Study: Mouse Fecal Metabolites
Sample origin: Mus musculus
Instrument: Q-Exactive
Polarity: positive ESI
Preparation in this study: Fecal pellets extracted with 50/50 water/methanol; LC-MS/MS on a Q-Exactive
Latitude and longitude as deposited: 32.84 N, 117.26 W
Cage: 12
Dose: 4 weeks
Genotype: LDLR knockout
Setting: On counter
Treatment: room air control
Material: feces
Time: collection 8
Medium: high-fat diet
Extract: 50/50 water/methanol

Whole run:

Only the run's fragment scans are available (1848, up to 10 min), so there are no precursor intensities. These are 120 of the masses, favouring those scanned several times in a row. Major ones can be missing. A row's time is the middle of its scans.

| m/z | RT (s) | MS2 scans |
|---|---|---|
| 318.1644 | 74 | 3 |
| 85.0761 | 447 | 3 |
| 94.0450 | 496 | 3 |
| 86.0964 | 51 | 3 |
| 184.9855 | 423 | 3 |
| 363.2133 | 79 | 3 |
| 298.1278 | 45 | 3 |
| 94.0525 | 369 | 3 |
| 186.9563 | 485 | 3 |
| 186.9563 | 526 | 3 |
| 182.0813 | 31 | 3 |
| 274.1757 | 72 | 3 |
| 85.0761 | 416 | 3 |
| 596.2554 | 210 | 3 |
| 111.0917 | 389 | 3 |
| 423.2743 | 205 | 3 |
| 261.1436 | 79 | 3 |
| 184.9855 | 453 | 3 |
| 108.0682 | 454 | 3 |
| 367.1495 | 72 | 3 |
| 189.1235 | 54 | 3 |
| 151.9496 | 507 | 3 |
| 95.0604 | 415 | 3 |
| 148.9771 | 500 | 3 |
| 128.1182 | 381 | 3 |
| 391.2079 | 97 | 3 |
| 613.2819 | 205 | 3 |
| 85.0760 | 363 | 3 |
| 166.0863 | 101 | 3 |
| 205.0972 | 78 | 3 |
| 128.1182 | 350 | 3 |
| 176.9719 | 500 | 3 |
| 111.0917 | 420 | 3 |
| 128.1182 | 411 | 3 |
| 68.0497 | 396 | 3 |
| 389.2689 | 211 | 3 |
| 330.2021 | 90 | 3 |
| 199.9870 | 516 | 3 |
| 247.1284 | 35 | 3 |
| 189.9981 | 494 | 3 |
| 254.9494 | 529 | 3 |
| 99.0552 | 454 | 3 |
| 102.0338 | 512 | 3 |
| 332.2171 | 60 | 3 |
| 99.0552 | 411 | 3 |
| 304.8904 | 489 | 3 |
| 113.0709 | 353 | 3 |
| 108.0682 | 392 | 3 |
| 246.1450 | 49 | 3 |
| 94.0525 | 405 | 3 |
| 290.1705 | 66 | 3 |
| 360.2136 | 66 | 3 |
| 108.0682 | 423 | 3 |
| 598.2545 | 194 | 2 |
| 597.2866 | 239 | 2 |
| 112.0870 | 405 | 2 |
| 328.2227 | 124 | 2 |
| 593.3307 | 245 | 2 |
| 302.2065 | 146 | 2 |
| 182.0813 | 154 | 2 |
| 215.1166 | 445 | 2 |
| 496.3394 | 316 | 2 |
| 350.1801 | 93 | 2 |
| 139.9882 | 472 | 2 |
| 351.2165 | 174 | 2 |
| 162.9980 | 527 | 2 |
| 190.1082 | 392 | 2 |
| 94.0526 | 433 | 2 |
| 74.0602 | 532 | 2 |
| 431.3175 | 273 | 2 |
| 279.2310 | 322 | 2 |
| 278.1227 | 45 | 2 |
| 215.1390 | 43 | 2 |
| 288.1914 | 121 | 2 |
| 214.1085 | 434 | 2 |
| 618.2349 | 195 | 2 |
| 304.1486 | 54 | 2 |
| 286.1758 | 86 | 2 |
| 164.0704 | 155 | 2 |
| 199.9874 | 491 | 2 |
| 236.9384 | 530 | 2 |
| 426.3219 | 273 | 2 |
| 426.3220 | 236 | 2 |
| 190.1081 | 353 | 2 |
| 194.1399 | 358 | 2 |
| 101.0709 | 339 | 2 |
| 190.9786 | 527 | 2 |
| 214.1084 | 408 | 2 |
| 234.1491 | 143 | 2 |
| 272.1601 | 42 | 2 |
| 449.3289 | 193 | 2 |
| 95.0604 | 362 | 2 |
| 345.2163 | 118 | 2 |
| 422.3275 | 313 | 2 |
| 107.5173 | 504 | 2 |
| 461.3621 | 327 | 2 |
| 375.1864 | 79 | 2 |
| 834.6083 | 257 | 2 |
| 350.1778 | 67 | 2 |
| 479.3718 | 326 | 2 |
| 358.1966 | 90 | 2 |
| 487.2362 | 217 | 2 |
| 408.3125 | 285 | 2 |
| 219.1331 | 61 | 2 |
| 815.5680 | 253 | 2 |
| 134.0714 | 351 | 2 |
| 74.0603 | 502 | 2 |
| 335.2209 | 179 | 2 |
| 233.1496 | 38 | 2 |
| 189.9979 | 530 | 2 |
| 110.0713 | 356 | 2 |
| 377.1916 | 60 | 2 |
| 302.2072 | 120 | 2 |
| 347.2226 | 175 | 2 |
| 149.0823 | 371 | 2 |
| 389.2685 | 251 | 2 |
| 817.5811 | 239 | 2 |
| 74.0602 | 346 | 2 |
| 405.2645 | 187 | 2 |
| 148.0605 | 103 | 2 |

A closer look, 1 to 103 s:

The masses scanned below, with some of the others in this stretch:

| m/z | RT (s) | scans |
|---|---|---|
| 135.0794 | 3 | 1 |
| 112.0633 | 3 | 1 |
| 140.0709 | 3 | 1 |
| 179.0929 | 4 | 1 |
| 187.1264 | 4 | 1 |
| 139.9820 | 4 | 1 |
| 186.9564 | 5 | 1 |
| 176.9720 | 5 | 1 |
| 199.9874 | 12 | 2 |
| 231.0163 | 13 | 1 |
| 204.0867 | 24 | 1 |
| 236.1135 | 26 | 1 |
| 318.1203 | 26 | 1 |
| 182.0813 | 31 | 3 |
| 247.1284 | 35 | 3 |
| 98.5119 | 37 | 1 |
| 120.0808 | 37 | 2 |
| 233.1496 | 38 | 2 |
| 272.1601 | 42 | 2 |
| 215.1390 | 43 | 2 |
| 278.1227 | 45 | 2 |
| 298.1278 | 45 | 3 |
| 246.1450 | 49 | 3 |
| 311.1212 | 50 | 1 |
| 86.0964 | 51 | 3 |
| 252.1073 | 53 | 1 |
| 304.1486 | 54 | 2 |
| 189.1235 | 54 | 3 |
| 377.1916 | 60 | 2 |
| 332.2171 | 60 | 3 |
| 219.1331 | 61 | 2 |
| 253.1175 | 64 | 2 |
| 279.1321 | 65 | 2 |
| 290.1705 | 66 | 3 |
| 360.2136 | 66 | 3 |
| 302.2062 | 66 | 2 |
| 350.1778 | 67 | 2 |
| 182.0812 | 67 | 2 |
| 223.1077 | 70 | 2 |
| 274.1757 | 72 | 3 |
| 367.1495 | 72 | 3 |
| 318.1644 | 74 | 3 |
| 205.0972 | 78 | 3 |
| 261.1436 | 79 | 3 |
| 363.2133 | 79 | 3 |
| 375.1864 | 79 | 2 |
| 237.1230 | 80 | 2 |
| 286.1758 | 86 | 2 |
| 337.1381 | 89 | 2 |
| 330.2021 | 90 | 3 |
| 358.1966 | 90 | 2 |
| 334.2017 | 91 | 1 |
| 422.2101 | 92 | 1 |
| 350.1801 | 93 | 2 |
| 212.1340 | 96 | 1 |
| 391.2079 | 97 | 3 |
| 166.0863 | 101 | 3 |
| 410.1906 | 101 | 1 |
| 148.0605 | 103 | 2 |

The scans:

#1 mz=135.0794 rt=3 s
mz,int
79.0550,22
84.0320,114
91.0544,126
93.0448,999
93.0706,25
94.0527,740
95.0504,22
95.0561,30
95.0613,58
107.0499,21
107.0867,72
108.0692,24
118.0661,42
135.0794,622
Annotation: Ion formula probably C9H11O+. This scan alone may not settle the call. Much of the strong signal is not assigned to this ion.

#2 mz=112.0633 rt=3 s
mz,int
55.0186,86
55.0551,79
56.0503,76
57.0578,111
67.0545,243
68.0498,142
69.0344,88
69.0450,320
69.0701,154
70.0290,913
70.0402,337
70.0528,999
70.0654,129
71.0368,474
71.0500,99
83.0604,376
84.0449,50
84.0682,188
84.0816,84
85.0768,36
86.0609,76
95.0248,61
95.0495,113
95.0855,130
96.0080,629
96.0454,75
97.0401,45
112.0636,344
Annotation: Mass differences fit CO to 84.0682, C2H2O to 70.0528. Small ions: 96.0454 C5H6NO+, 84.0449 C4H6NO+, 83.0604 C4H7N2+, 71.0500 C4H7O+, 70.0654 C4H8N+, 70.0290 C3H4NO+, 69.0450 C3H5N2+, 69.0344 C4H5O+, 68.0498 C4H6N+, 67.0545 C5H7+, 56.0503 C3H6N+, 55.0551 C4H7+, 55.0186 C3H3O+. Formula: undetermined. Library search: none.

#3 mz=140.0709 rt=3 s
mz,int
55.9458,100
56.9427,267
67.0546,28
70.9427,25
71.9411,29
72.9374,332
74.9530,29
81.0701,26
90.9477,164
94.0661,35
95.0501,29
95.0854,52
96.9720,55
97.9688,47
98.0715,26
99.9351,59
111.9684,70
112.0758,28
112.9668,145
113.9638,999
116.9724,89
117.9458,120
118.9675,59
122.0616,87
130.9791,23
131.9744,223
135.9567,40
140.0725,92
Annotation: Likely inorganic or metal-containing ion. This scan alone may not settle the call.

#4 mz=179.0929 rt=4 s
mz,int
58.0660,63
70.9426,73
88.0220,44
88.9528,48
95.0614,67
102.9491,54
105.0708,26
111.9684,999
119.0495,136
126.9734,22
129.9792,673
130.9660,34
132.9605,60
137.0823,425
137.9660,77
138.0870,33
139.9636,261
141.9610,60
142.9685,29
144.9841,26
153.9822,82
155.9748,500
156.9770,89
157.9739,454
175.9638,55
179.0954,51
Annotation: Ion formula probably C8H11N4O+. This scan alone may not settle the call. Much of the strong signal is not assigned to this ion.

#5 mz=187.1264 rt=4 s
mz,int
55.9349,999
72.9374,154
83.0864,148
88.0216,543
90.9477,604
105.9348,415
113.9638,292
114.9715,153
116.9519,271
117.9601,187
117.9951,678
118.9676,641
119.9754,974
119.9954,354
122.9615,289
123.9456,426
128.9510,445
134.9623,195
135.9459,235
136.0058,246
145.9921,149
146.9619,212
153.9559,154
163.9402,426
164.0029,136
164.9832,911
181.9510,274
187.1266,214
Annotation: Likely inorganic or metal-containing ion. This scan alone may not settle the call.

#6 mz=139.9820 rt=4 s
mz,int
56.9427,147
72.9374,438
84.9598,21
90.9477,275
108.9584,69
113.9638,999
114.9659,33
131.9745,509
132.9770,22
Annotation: Likely inorganic or metal-containing ion.

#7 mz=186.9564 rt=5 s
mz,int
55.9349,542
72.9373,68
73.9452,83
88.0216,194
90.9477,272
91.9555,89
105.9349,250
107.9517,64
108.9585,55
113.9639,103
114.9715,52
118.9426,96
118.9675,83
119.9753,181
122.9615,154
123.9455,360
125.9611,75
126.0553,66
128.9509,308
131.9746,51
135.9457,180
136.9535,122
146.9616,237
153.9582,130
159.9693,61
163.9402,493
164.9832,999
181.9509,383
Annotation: Likely inorganic or metal-containing ion.

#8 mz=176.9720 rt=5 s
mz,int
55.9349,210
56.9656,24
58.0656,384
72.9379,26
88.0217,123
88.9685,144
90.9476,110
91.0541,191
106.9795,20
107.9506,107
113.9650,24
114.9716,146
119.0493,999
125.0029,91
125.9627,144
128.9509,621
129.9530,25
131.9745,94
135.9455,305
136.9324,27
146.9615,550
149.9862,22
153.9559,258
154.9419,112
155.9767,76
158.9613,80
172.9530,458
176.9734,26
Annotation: Likely inorganic or metal-containing ion.

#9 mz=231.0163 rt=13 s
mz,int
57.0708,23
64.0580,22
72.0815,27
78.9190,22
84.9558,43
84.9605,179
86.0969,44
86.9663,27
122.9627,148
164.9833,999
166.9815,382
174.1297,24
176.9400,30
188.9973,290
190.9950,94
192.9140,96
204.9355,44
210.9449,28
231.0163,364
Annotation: Likely inorganic or metal-containing ion.

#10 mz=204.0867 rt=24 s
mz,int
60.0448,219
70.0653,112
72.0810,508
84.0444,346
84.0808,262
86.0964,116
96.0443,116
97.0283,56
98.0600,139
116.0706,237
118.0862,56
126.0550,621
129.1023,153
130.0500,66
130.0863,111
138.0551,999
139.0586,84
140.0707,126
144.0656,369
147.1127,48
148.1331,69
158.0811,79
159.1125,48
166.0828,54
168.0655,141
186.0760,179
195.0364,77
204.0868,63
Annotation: Ion formula C8H14NO5+; adduct and structure open. Likely class: Organooxygen compounds. May be an in-source fragment.
Peak assignments:
- 204.0868: C8H14NO5+ (precursor)
- 186.0760: C8H12NO4+ (loss of H2O)
- 168.0655: C8H10NO3+ (loss of 2 H2O)
- 158.0811: C7H12NO3+ (loss of CH2O2)
- 144.0656: C6H10NO3+ (loss of C2H4O2)
- 140.0707: C7H10NO2+ (loss of CH2O2 + H2O)
- 138.0551: C7H8NO2+
- 130.0863: C6H12NO2+ (loss of C2H2O3)
- 130.0500: C5H8NO3+ (loss of C3H6O2)
- 126.0550: C6H8NO2+ (loss of C2H6O3)
- 118.0862: C5H12NO2+ (loss of C3H2O3)
- 116.0706: C5H10NO2+ (loss of C3H4O3)
- 98.0600: C5H8NO+ (loss of C3H6O4)
- 97.0283: C5H5O2+ (loss of C3H9NO3)
- 96.0443: C5H6NO+ (loss of C3H8O4)
- 86.0964: C5H12N+ (loss of C3H2O5)
- 84.0808: C5H10N+ (loss of C3H4O5)
- 84.0444: C4H6NO+ (loss of C4H8O4)
- 72.0810: C4H10N+ (loss of C4H4O5)
- 70.0653: C4H8N+ (loss of C4H6O5)
- 60.0448: C2H6NO+ (loss of C6H8O4)

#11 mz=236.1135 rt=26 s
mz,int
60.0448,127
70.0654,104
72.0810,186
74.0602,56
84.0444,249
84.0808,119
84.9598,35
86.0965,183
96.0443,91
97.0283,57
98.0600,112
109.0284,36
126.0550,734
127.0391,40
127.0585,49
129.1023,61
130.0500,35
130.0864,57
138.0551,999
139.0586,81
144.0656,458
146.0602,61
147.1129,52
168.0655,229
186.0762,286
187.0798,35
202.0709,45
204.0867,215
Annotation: Ion formula C9H18NO6+; adduct and structure open. Likely class: Organooxygen compounds.
Peak assignments:
- 204.0867: C8H14NO5+ (loss of CH4O)
- 202.0709: C8H12NO5+
- 186.0762: C8H12NO4+
- 168.0655: C8H10NO3+
- 146.0602: C9H8NO+
- 144.0656: C6H10NO3+ (loss of C3H8O3)
- 138.0551: C7H8NO2+
- 130.0864: C6H12NO2+ (loss of C3H6O4)
- 126.0550: C6H8NO2+
- 98.0600: C5H8NO+ (loss of C4H10O5)
- 97.0283: C5H5O2+
- 96.0443: C5H6NO+
- 86.0965: C5H12N+ (loss of C4H6O6)
- 84.0808: C5H10N+ (loss of C4H8O6)
- 84.0444: C4H6NO+ (loss of C5H12O5)
- 74.0602: C3H8NO+ (loss of C6H10O5)
- 72.0810: C4H10N+ (loss of C5H8O6)
- 70.0654: C4H8N+ (loss of C5H10O6)
- 60.0448: C2H6NO+ (loss of C7H12O5)

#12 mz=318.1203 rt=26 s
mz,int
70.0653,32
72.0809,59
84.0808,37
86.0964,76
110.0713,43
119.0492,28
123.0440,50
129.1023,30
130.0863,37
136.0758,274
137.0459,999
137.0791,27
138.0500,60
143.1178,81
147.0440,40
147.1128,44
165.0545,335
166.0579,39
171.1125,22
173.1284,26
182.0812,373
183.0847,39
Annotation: Small ions: 86.0964 C5H12N+, 72.0809 C4H10N+. Formula: undetermined. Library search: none.

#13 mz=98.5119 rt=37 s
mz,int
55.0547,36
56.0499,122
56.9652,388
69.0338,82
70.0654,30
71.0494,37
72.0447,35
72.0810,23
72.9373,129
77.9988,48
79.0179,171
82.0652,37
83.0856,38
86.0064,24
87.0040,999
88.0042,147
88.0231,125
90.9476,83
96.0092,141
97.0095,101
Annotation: Formula: undetermined. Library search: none.

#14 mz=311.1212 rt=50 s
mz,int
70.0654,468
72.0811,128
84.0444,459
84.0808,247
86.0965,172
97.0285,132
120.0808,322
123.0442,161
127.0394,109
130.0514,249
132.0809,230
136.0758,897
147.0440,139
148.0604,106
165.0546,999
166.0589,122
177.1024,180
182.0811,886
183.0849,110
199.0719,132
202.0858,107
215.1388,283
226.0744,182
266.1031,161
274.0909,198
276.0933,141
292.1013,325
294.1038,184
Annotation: Small ions: 132.0809 C9H10N+, 127.0394 C6H7O3+, 120.0808 C8H10N+, 86.0965 C5H12N+, 84.0808 C5H10N+, 84.0444 C4H6NO+, 72.0811 C4H10N+, 70.0654 C4H8N+. Formula candidates: C12H20N2NaO6+ 0.12. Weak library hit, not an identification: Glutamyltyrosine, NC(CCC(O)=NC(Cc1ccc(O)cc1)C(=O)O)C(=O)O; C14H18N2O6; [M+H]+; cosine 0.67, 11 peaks.

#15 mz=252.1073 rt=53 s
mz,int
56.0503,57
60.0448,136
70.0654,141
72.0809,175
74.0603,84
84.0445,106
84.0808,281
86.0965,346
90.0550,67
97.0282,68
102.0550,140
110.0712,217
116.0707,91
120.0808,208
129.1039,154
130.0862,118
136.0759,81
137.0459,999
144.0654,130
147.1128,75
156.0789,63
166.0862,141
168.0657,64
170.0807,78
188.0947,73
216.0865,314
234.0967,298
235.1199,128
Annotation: Likely formula C9H17NO7 ([M+H]+, ion C9H18NO7+).
Ranked candidates for C9H17NO7 [M+H]+:
- CC(NC(C=O)C(O)C(O)C(O)CO)C(=O)O: 14%
- CC(OC(C(N)C=O)C(O)C(O)CO)C(=O)O: 6%
- N-(1-Deoxy-1-fructosyl)alanine, CC(NCC1(O)OC(CO)C(O)C1O)C(=O)O: 3%
- something else: 77%
Peak assignments:
- 234.0967: C9H16NO6+ (loss of H2O)
- 216.0865: C9H14NO5+ (loss of 2 H2O)
- 170.0807: C8H12NO3+
- 168.0657: C8H10NO3+
- 144.0654: C6H10NO3+ (loss of C3H8O4)
- 136.0759: C8H10NO+
- 130.0862: C6H12NO2+ (loss of C3H6O5)
- 120.0808: C8H10N+
- 116.0707: C5H10NO2+ (loss of C4H8O5)
- 102.0550: C4H8NO2+ (loss of C5H10O5)
- 97.0282: C5H5O2+
- 90.0550: C3H8NO2+ (loss of C6H10O5)
- 86.0965: C5H12N+ (loss of C4H6O7)
- 84.0808: C5H10N+ (loss of C4H8O7)
- 84.0445: C4H6NO+ (loss of C5H12O6)
- 74.0603: C3H8NO+ (loss of C6H10O6)
- 72.0809: C4H10N+ (loss of C5H8O7)
- 70.0654: C4H8N+ (loss of C5H10O7)
- 60.0448: C2H6NO+ (loss of C7H12O6)
- 56.0503: C3H6N+ (loss of C6H12O7)

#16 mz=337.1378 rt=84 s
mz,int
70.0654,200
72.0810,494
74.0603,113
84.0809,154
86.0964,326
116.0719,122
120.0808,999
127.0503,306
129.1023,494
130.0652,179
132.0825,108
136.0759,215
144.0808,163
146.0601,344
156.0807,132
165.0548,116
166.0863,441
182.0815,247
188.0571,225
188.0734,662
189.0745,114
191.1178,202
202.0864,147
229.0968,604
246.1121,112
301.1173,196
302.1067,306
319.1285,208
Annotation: Likely formula C16H20N2O6 ([M+H]+, ion C16H21N2O6+).
Peak assignments:
- 319.1285: C16H19N2O5+ (loss of H2O)
- 301.1173: C16H17N2O4+ (loss of 2 H2O)
- 246.1121: C14H16NO3+ (loss of C2H5NO3)
- 229.0968: C13H13N2O2+ (loss of C3H8O4)
- 202.0864: C12H12NO2+ (loss of C4H9NO4)
- 191.1178: C11H15N2O+ (loss of C5H6O5)
- 188.0571: C10H8N2O2+•
- 182.0815: C9H12NO3+ (loss of C7H9NO3)
- 166.0863: C9H12NO2+ (loss of C7H9NO4)
- 165.0548: C9H9O3+ (loss of C7H12N2O3)
- 156.0807: C11H10N+ (loss of C5H11NO6)
- 146.0601: C9H8NO+ (loss of C7H13NO5)
- 144.0808: C10H10N+ (loss of C6H11NO6)
- 136.0759: C8H10NO+
- 130.0652: C9H8N+
- 129.1023: C6H13N2O+
- 127.0503: C5H7N2O2+
- 120.0808: C8H10N+
- 86.0964: C5H12N+
- 84.0809: C5H10N+
- 74.0603: C3H8NO+
- 72.0810: C4H10N+
- 70.0654: C4H8N+

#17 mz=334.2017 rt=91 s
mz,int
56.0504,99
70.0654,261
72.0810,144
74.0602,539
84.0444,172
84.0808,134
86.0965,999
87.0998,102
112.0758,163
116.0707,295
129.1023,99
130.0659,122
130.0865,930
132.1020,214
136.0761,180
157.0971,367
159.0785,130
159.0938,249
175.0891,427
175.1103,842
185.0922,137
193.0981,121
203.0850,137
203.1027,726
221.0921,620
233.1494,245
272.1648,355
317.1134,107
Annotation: Small ions: 136.0761 C8H10NO+, 130.0659 C9H8N+, 116.0707 C5H10NO2+, 86.0965 C5H12N+, 84.0808 C5H10N+, 84.0444 C4H6NO+, 74.0602 C3H8NO+, 72.0810 C4H10N+, 70.0654 C4H8N+, 56.0504 C3H6N+. Formula: undetermined. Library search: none.

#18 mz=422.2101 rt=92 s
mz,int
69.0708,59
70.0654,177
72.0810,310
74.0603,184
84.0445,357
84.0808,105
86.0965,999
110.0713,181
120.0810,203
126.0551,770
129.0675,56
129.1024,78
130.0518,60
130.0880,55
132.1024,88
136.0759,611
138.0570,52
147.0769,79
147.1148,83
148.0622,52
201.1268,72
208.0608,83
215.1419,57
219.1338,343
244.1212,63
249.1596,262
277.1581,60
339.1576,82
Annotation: Small ions: 132.1024 C6H14NO2+, 120.0810 C8H10N+, 86.0965 C5H12N+, 84.0808 C5H10N+, 84.0445 C4H6NO+, 74.0603 C3H8NO+, 72.0810 C4H10N+, 70.0654 C4H8N+, 69.0708 C5H9+. Formula candidates: C21H32N3O4S+ 0.21. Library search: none.

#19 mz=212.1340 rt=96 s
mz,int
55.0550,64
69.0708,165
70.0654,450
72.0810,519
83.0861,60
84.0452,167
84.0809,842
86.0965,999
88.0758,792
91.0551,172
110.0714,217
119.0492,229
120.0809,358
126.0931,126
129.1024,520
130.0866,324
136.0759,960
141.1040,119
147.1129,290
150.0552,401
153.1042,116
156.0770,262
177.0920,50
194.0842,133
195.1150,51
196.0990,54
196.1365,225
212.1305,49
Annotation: Formula: undetermined. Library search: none.

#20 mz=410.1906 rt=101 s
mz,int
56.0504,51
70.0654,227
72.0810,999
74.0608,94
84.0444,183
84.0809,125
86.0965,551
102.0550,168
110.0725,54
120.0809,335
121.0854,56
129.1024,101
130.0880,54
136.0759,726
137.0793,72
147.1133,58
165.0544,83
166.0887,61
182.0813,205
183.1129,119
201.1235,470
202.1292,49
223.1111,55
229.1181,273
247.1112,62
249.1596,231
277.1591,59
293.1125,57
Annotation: Level 3: related to the [M+H]+ ion of Glu-Val-Phe, CC(C)C(NC(=O)C(N)CCC(=O)O)C(=O)NC(Cc1ccccc1)C(=O)O, with +O (+15.9949 Da). (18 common, 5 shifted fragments) Likely C19H27N3O7, observed as [M+H]+. Treat the relationship as a lead only.
Peak assignments:
- 229.1181: C10H17N2O4+ (loss of C9H11NO3)
- 201.1235: C9H17N2O3+
- 183.1129: C9H15N2O2+
- 182.0813: C9H12NO3+
- 165.0544: C9H9O3+
- 136.0759: C8H10NO+
- 129.1024: C6H13N2O+
- 120.0809: C8H10N+
- 102.0550: C4H8NO2+
- 86.0965: C5H12N+
- 84.0809: C5H10N+
- 84.0444: C4H6NO+
- 74.0608: C3H8NO+
- 72.0810: C4H10N+
- 70.0654: C4H8N+
- 56.0504: C3H6N+

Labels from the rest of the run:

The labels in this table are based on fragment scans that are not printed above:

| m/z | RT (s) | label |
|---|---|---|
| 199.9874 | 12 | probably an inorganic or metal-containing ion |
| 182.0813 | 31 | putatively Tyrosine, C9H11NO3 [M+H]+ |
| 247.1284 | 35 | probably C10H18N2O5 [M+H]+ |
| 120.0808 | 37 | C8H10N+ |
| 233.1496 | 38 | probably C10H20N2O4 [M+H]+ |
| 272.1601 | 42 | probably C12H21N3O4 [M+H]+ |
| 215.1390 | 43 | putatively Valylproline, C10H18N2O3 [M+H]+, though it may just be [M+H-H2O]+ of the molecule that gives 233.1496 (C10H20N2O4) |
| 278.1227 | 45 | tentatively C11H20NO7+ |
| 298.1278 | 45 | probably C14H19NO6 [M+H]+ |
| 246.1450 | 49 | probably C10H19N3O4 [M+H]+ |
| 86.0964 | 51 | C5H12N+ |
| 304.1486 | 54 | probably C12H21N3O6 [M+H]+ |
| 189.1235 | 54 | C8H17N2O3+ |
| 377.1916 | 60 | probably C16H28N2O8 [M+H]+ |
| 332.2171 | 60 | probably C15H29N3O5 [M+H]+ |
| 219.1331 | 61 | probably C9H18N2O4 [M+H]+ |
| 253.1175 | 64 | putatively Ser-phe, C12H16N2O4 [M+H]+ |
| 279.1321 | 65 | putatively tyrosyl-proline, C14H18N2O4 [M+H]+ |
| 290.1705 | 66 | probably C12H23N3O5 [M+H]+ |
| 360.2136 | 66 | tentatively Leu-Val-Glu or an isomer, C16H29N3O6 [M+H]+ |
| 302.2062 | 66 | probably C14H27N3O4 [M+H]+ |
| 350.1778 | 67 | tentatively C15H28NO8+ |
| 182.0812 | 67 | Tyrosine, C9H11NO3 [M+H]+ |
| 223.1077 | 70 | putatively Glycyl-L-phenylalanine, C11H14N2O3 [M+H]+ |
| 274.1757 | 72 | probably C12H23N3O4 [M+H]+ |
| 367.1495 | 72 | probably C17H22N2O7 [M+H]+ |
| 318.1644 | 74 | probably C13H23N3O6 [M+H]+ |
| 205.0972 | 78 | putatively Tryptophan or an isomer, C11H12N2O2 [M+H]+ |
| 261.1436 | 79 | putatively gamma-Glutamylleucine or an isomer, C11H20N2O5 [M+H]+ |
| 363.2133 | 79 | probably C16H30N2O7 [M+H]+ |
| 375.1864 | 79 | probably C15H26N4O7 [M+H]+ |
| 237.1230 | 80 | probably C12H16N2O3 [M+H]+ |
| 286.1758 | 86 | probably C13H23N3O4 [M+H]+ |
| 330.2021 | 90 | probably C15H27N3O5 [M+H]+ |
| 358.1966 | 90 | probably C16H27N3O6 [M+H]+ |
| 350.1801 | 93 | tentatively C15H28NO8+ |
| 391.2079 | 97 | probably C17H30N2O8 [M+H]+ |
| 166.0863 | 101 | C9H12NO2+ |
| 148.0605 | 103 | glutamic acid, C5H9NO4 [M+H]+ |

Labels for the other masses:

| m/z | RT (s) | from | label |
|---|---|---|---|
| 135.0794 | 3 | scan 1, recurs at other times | tentatively C9H11O+ (the spectrum may be mixed) (perhaps background, or a peak's tail) |
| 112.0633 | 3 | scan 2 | unassigned |
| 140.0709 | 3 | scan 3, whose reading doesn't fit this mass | unassigned |
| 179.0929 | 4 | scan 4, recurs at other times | tentatively C8H11N4O+ (the spectrum may be mixed) (perhaps background, or a peak's tail) |
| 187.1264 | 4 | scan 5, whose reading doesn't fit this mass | unassigned |
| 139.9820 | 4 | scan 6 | probably an inorganic or metal-containing ion |
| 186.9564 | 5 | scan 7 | probably an inorganic or metal-containing ion |
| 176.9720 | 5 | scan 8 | probably an inorganic or metal-containing ion |
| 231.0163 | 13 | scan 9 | probably an inorganic or metal-containing ion |
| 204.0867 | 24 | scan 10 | C8H14NO5+ |
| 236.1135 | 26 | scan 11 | C9H18NO6+ |
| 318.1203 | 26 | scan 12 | unassigned |
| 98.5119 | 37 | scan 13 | unassigned |
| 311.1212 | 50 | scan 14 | unassigned |
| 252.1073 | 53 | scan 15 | probably C9H17NO7 [M+H]+ |
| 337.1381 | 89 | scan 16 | probably C16H20N2O6 [M+H]+ |
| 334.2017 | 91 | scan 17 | unassigned |
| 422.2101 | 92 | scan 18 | unassigned |
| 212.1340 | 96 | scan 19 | unassigned |
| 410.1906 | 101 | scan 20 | probably C19H27N3O7 [M+H]+ |